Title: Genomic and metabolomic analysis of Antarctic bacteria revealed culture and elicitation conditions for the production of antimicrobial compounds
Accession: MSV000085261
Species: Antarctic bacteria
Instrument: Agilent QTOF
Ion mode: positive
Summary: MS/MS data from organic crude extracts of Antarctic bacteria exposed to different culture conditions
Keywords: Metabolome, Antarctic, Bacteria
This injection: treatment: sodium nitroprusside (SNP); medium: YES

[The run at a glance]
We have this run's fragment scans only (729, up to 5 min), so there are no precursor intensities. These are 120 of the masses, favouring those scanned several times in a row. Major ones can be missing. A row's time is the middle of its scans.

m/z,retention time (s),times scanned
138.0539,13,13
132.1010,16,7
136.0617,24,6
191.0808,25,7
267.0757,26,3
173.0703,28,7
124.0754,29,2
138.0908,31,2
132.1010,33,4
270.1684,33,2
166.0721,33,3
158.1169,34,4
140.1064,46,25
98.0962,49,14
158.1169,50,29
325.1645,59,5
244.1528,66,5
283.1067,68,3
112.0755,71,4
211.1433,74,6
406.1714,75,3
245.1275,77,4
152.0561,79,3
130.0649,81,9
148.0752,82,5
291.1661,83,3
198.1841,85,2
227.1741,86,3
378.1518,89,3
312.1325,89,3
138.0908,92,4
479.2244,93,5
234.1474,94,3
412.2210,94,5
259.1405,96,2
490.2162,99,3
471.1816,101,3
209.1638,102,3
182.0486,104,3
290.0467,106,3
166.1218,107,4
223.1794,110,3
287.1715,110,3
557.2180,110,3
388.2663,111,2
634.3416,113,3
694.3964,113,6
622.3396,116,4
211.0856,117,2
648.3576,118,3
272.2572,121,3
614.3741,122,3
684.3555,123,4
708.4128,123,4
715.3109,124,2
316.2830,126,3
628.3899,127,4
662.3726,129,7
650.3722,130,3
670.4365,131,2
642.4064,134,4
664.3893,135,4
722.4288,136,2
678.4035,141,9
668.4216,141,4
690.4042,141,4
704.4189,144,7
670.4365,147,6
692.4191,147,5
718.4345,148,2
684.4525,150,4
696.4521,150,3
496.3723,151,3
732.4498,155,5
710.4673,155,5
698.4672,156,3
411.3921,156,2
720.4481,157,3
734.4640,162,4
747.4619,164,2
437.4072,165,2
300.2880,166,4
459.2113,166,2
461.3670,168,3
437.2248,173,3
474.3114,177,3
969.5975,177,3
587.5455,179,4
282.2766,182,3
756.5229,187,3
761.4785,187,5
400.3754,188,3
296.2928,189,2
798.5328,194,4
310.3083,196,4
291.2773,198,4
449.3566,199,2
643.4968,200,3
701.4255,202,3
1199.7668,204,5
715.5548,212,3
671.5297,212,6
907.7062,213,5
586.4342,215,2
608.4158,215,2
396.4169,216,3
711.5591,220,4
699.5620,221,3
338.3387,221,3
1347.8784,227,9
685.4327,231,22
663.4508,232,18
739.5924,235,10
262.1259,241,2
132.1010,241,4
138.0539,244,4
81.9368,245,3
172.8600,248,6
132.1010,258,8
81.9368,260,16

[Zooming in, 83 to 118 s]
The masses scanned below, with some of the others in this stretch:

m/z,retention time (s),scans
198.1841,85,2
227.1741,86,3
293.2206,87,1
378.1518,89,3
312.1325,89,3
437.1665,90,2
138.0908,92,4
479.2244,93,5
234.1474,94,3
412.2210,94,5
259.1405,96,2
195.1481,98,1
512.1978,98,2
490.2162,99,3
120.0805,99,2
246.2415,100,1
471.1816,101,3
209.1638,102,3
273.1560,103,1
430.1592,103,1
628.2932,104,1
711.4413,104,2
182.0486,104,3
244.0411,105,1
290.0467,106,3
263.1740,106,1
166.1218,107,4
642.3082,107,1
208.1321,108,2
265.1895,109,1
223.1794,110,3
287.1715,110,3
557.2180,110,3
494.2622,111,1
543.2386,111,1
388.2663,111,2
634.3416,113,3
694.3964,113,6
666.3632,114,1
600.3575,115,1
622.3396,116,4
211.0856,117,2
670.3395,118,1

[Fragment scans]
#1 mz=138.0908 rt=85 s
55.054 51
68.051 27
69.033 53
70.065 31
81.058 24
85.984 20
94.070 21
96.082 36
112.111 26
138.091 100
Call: C8H12NO+; most likely C8H11NO as [M+H]+. No structure assigned. Estimated probability 0.91.
Possible structures for C8H11NO [M+H]+ (probability):
- 0.28 2-Acetyl-1-ethylpyrrole, CCn1cccc1C(C)=O
- 0.22 1,2,3,4,5,6-hexahydro-7H-cyclopenta[b]pyridin-7-one, O=C1CCC2=C1NCCC2
- 0.50 not listed

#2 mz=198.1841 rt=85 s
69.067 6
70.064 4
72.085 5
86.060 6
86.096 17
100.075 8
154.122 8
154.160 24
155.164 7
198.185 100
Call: C12H24NO+; most likely C12H23NO as [M+H]+. No structure assigned. Estimated probability 0.82.

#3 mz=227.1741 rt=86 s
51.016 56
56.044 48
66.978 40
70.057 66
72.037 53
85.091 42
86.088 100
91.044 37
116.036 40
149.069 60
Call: Ion formula probably C12H23N2O2+. A better scan would help confirm this. Much of the strong signal is not assigned to this ion.

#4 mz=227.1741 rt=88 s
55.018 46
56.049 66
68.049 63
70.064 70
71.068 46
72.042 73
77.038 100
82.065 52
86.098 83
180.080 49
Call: The ion is C12H23N2O2+. A better scan would help confirm this. Much of the strong signal is not assigned to this ion.

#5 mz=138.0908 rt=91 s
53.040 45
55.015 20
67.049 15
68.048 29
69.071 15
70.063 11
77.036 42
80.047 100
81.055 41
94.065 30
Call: C8H12NO+; most likely C8H11NO as [M+H]+. No structure assigned. Much of the strong signal is not assigned to this ion.

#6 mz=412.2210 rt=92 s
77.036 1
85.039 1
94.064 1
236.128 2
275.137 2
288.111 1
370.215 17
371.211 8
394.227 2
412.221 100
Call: Formula candidates: C23H30N3O4+, score 0.55. If right, neutral C23H29N3O4, [M+H]+. Small ions: 85.039 C3H5N2O+.

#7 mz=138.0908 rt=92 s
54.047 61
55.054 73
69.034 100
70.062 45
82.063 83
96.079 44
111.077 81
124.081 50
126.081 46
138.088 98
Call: Small ions: 55.054 C4H7+.

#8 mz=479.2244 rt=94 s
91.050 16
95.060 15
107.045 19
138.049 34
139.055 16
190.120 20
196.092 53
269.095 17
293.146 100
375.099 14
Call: Not annotated.

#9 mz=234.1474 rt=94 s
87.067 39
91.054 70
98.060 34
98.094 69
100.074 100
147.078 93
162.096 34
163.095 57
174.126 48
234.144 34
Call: Ion formula probably C14H20NO2+. Much of the strong signal is not assigned to this ion.

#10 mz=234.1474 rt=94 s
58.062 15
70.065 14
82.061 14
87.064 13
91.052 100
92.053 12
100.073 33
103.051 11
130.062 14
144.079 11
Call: Ion formula probably C14H20NO2+. A better scan would help confirm this. Much of the strong signal is not assigned to this ion.

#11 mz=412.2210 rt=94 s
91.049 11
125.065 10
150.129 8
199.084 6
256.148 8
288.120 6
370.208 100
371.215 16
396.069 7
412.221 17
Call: Neutral losses: C2H2O to 370.208. Small ions: 150.129 C10H16N+.

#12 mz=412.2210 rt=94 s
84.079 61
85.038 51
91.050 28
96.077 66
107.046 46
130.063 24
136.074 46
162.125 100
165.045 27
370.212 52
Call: Neutral losses: C2H2O to 370.212. Small ions: 85.038 C3H5N2O+, 84.079 C5H10N+. Often a marker: 84.079 (lysine or pipecolate immonium); isomers are possible.

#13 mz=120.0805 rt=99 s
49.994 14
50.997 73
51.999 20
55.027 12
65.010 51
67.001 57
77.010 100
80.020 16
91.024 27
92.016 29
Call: Ion formula probably C8H10N+. A better scan would help confirm this. Much of the strong signal is not assigned to this ion.

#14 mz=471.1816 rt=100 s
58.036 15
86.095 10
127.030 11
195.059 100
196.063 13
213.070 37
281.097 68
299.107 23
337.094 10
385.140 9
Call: The ion is C20H32NaO11+. A better scan would help confirm this. Much of the strong signal is not assigned to this ion.

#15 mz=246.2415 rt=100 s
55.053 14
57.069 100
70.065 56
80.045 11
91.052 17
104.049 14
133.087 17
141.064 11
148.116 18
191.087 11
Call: The ion is C14H32NO2+. Estimated probability 0.96.
Possible structures for C14H28O2 [M+NH4]+ (probability):
- 0.24 Ethyl dodecanoate, CCCCCCCCCCCC(=O)OCC
- 0.08 Heptyl heptanoate, CCCCCCCOC(=O)CCCCCC
- 0.05 Hexyl octanoate, CCCCCCCC(=O)OCCCCCC
- 0.63 not listed

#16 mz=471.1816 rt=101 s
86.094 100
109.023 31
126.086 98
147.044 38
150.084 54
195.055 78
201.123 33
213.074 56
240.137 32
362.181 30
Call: The ion is C20H32NaO11+. A better scan would help confirm this.

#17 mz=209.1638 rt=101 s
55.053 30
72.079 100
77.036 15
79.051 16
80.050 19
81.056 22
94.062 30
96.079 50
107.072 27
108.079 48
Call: Ion formula probably C12H21N2O+. This ion alone may not settle the call. Estimated probability 0.58.

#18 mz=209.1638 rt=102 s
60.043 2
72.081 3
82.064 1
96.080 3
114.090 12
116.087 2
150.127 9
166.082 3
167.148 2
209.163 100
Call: Ion formula probably C12H21N2O+. Estimated probability 0.64.

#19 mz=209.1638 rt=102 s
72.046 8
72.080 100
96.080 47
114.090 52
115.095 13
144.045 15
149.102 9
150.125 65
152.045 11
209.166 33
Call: Ion formula probably C12H21N2O+. Estimated probability 0.60.

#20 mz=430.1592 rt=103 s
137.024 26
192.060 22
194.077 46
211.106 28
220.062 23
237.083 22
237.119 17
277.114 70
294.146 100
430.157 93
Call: Ion formula probably C21H24N3O7+. Estimated probability 0.54.

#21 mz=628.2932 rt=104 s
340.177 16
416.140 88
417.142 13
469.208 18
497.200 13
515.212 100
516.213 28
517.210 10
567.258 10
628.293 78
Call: Ion formula probably C27H48NO15+. The selected precursor is its M+2 isotope peak. Estimated probability 0.51.

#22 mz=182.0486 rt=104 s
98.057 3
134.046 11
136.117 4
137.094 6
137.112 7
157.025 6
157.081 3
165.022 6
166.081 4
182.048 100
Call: [M+H]+ of C6H7N5S; best candidate, uncertain: 6-Methylthioguanine, CSc1nc(N)nc2[nH]cnc12.

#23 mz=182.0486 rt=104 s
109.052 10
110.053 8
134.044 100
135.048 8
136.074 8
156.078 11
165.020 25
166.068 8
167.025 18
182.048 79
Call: The ion is C6H8N5S+. A better scan would help confirm this.

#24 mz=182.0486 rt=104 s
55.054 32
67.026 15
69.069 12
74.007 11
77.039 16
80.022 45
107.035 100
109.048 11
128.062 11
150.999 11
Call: [M+H]+ of C6H7N5S; best candidate, uncertain: 6-Methylthioguanine, CSc1nc(N)nc2[nH]cnc12. Estimated probability 0.57.
Possible structures for C6H7N5S [M+H]+ (probability):
- 0.57 6-Methylthioguanine, CSc1nc(N)nc2[nH]cnc12
- 0.07 1-Methylthioguanine, Cn1c(N)nc2nc[nH]c2c1=S
- 0.03 5-methylsulfanyl-1,2-dihydropyrimido[5,4-e][1,2,4]triazine, CSc1ncnc2c1N=CNN2
- 0.33 not listed

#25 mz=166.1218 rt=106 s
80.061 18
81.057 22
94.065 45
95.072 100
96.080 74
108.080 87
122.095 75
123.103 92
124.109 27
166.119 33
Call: The ion is C10H16NO+. Estimated probability 1.00.

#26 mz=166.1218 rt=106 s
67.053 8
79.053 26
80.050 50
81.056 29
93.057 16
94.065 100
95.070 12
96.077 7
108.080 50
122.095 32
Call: Ion formula probably C10H16NO+. Estimated probability 0.73.

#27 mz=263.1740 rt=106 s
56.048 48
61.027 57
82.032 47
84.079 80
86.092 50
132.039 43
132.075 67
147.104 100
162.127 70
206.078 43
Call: Formula candidates: C15H23N2O2+, score 0.27. Small ions: 84.079 C5H10N+, 61.027 C2H5O2+, 56.048 C3H6N+. Often a marker: 84.079 (lysine or pipecolate immonium); isomers are possible.

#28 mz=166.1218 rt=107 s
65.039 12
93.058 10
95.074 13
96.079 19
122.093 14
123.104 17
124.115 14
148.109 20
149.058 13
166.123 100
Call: Ion formula probably C10H16NO+.

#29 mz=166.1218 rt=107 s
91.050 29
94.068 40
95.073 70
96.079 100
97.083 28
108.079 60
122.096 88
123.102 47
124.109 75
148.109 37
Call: The ion is C10H16NO+.

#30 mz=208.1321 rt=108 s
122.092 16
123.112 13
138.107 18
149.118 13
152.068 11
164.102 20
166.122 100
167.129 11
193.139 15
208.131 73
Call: Ion formula probably C12H18NO2+. Estimated probability 0.76.

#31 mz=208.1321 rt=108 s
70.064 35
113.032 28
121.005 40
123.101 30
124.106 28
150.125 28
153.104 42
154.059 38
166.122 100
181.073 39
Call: Ion formula probably C12H18NO2+. Much of the strong signal is not assigned to this ion.

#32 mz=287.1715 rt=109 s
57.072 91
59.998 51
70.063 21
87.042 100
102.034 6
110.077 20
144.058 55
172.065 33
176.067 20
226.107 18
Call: Small ions: 70.063 C4H8N+. Often a marker: 70.063 (proline immonium); isomers are possible.

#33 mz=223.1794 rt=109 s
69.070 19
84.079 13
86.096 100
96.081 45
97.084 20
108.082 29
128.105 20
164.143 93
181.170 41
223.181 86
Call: C13H23N2O+; most likely C13H22N2O as [M+H]+. No structure assigned. Estimated probability 0.91.

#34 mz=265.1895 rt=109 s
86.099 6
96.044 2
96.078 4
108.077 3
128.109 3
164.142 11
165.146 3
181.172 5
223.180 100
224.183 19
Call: Ion formula probably C15H25N2O2+. Estimated probability 0.60.

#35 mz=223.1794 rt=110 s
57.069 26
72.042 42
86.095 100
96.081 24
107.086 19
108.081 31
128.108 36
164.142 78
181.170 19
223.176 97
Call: Neutral losses: C2H2O to 181.170. Small ions: 128.108 C7H14NO+, 108.081 C7H10N+, 96.081 C6H10N+, 86.095 C5H12N+, 57.069 C4H9+. Often a marker: 86.095 (leucine or isoleucine immonium); isomers are possible.

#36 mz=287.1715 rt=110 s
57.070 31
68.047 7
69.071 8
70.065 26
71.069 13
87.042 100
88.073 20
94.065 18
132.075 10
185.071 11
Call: Formula candidates: C17H23N2O2+, score 0.11. Small ions: 94.065 C6H8N+, 87.042 C4H7O2+, 70.065 C4H8N+, 69.071 C5H9+, 57.070 C4H9+. Often a marker: 70.065 (proline immonium); isomers are possible.

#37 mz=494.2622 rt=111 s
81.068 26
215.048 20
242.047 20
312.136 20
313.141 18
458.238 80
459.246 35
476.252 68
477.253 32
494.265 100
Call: Ion formula probably C28H36N3O5+. Estimated probability 0.58.

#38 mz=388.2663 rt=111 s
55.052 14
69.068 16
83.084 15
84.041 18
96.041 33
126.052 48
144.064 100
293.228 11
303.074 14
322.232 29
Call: Small ions: 83.084 C6H11+, 69.068 C5H9+.

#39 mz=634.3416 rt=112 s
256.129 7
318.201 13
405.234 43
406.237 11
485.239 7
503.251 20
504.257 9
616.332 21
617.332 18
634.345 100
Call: Neutral losses: H2O to 616.332.

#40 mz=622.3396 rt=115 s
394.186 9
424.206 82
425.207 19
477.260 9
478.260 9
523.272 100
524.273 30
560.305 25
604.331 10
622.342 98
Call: Ion formula probably C28H49N5NaO9+. This ion alone may not settle the call. Estimated probability 0.80.

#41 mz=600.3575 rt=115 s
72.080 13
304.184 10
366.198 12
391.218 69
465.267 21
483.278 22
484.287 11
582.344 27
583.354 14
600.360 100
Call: Ion formula probably C28H50N5O9+. Estimated probability 0.82.
Possible structures for C28H49N5O9 [M+H]+ (probability):
- 0.38 Stephensiolide A, CCCCCCCC(=O)NC1C(=O)NC(CO)C(=O)NC(CO)C(=O)NC(C(C)C)C(=O)NC(C(C)C)C(=O)OC1C
- 0.62 not listed

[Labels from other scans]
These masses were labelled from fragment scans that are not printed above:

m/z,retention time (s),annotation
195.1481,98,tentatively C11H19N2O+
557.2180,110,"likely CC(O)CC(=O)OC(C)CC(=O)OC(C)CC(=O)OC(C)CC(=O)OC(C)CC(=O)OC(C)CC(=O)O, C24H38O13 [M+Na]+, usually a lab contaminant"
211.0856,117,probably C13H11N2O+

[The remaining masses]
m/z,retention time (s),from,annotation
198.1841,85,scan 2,probably C12H23NO [M+H]+
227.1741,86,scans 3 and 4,tentatively C12H23N2O2+ (the spectrum may be mixed)
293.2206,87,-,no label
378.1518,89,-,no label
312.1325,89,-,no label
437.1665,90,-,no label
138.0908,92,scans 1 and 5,probably C8H11NO [M+H]+
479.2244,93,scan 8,no label
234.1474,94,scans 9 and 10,tentatively C14H20NO2+ (the spectrum may be mixed)
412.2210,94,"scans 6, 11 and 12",no label
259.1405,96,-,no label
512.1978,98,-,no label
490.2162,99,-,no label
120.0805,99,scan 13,tentatively C8H10N+ (the spectrum may be mixed)
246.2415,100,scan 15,C14H32NO2+
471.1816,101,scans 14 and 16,probably C20H32NaO11+ (the spectrum may be mixed)
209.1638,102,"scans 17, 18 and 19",tentatively C12H21N2O+
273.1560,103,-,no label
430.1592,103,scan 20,tentatively C21H24N3O7+
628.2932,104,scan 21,perhaps an isotope peak of C27H48NO15+
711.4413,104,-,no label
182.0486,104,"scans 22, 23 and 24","tentatively 6-Methylthioguanine, C6H7N5S [M+H]+"
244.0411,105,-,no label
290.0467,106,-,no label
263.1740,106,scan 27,no label
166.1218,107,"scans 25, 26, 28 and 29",C10H16NO+
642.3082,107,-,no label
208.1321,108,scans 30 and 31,tentatively C12H18NO2+
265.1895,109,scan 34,tentatively C15H25N2O2+
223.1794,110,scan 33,probably C13H22N2O [M+H]+
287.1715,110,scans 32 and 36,no label
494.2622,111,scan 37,tentatively C28H36N3O5+
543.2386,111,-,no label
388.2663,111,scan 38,no label
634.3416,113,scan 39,no label
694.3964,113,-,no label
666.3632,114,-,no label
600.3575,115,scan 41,tentatively C28H50N5O9+
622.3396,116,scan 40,tentatively C28H49N5NaO9+
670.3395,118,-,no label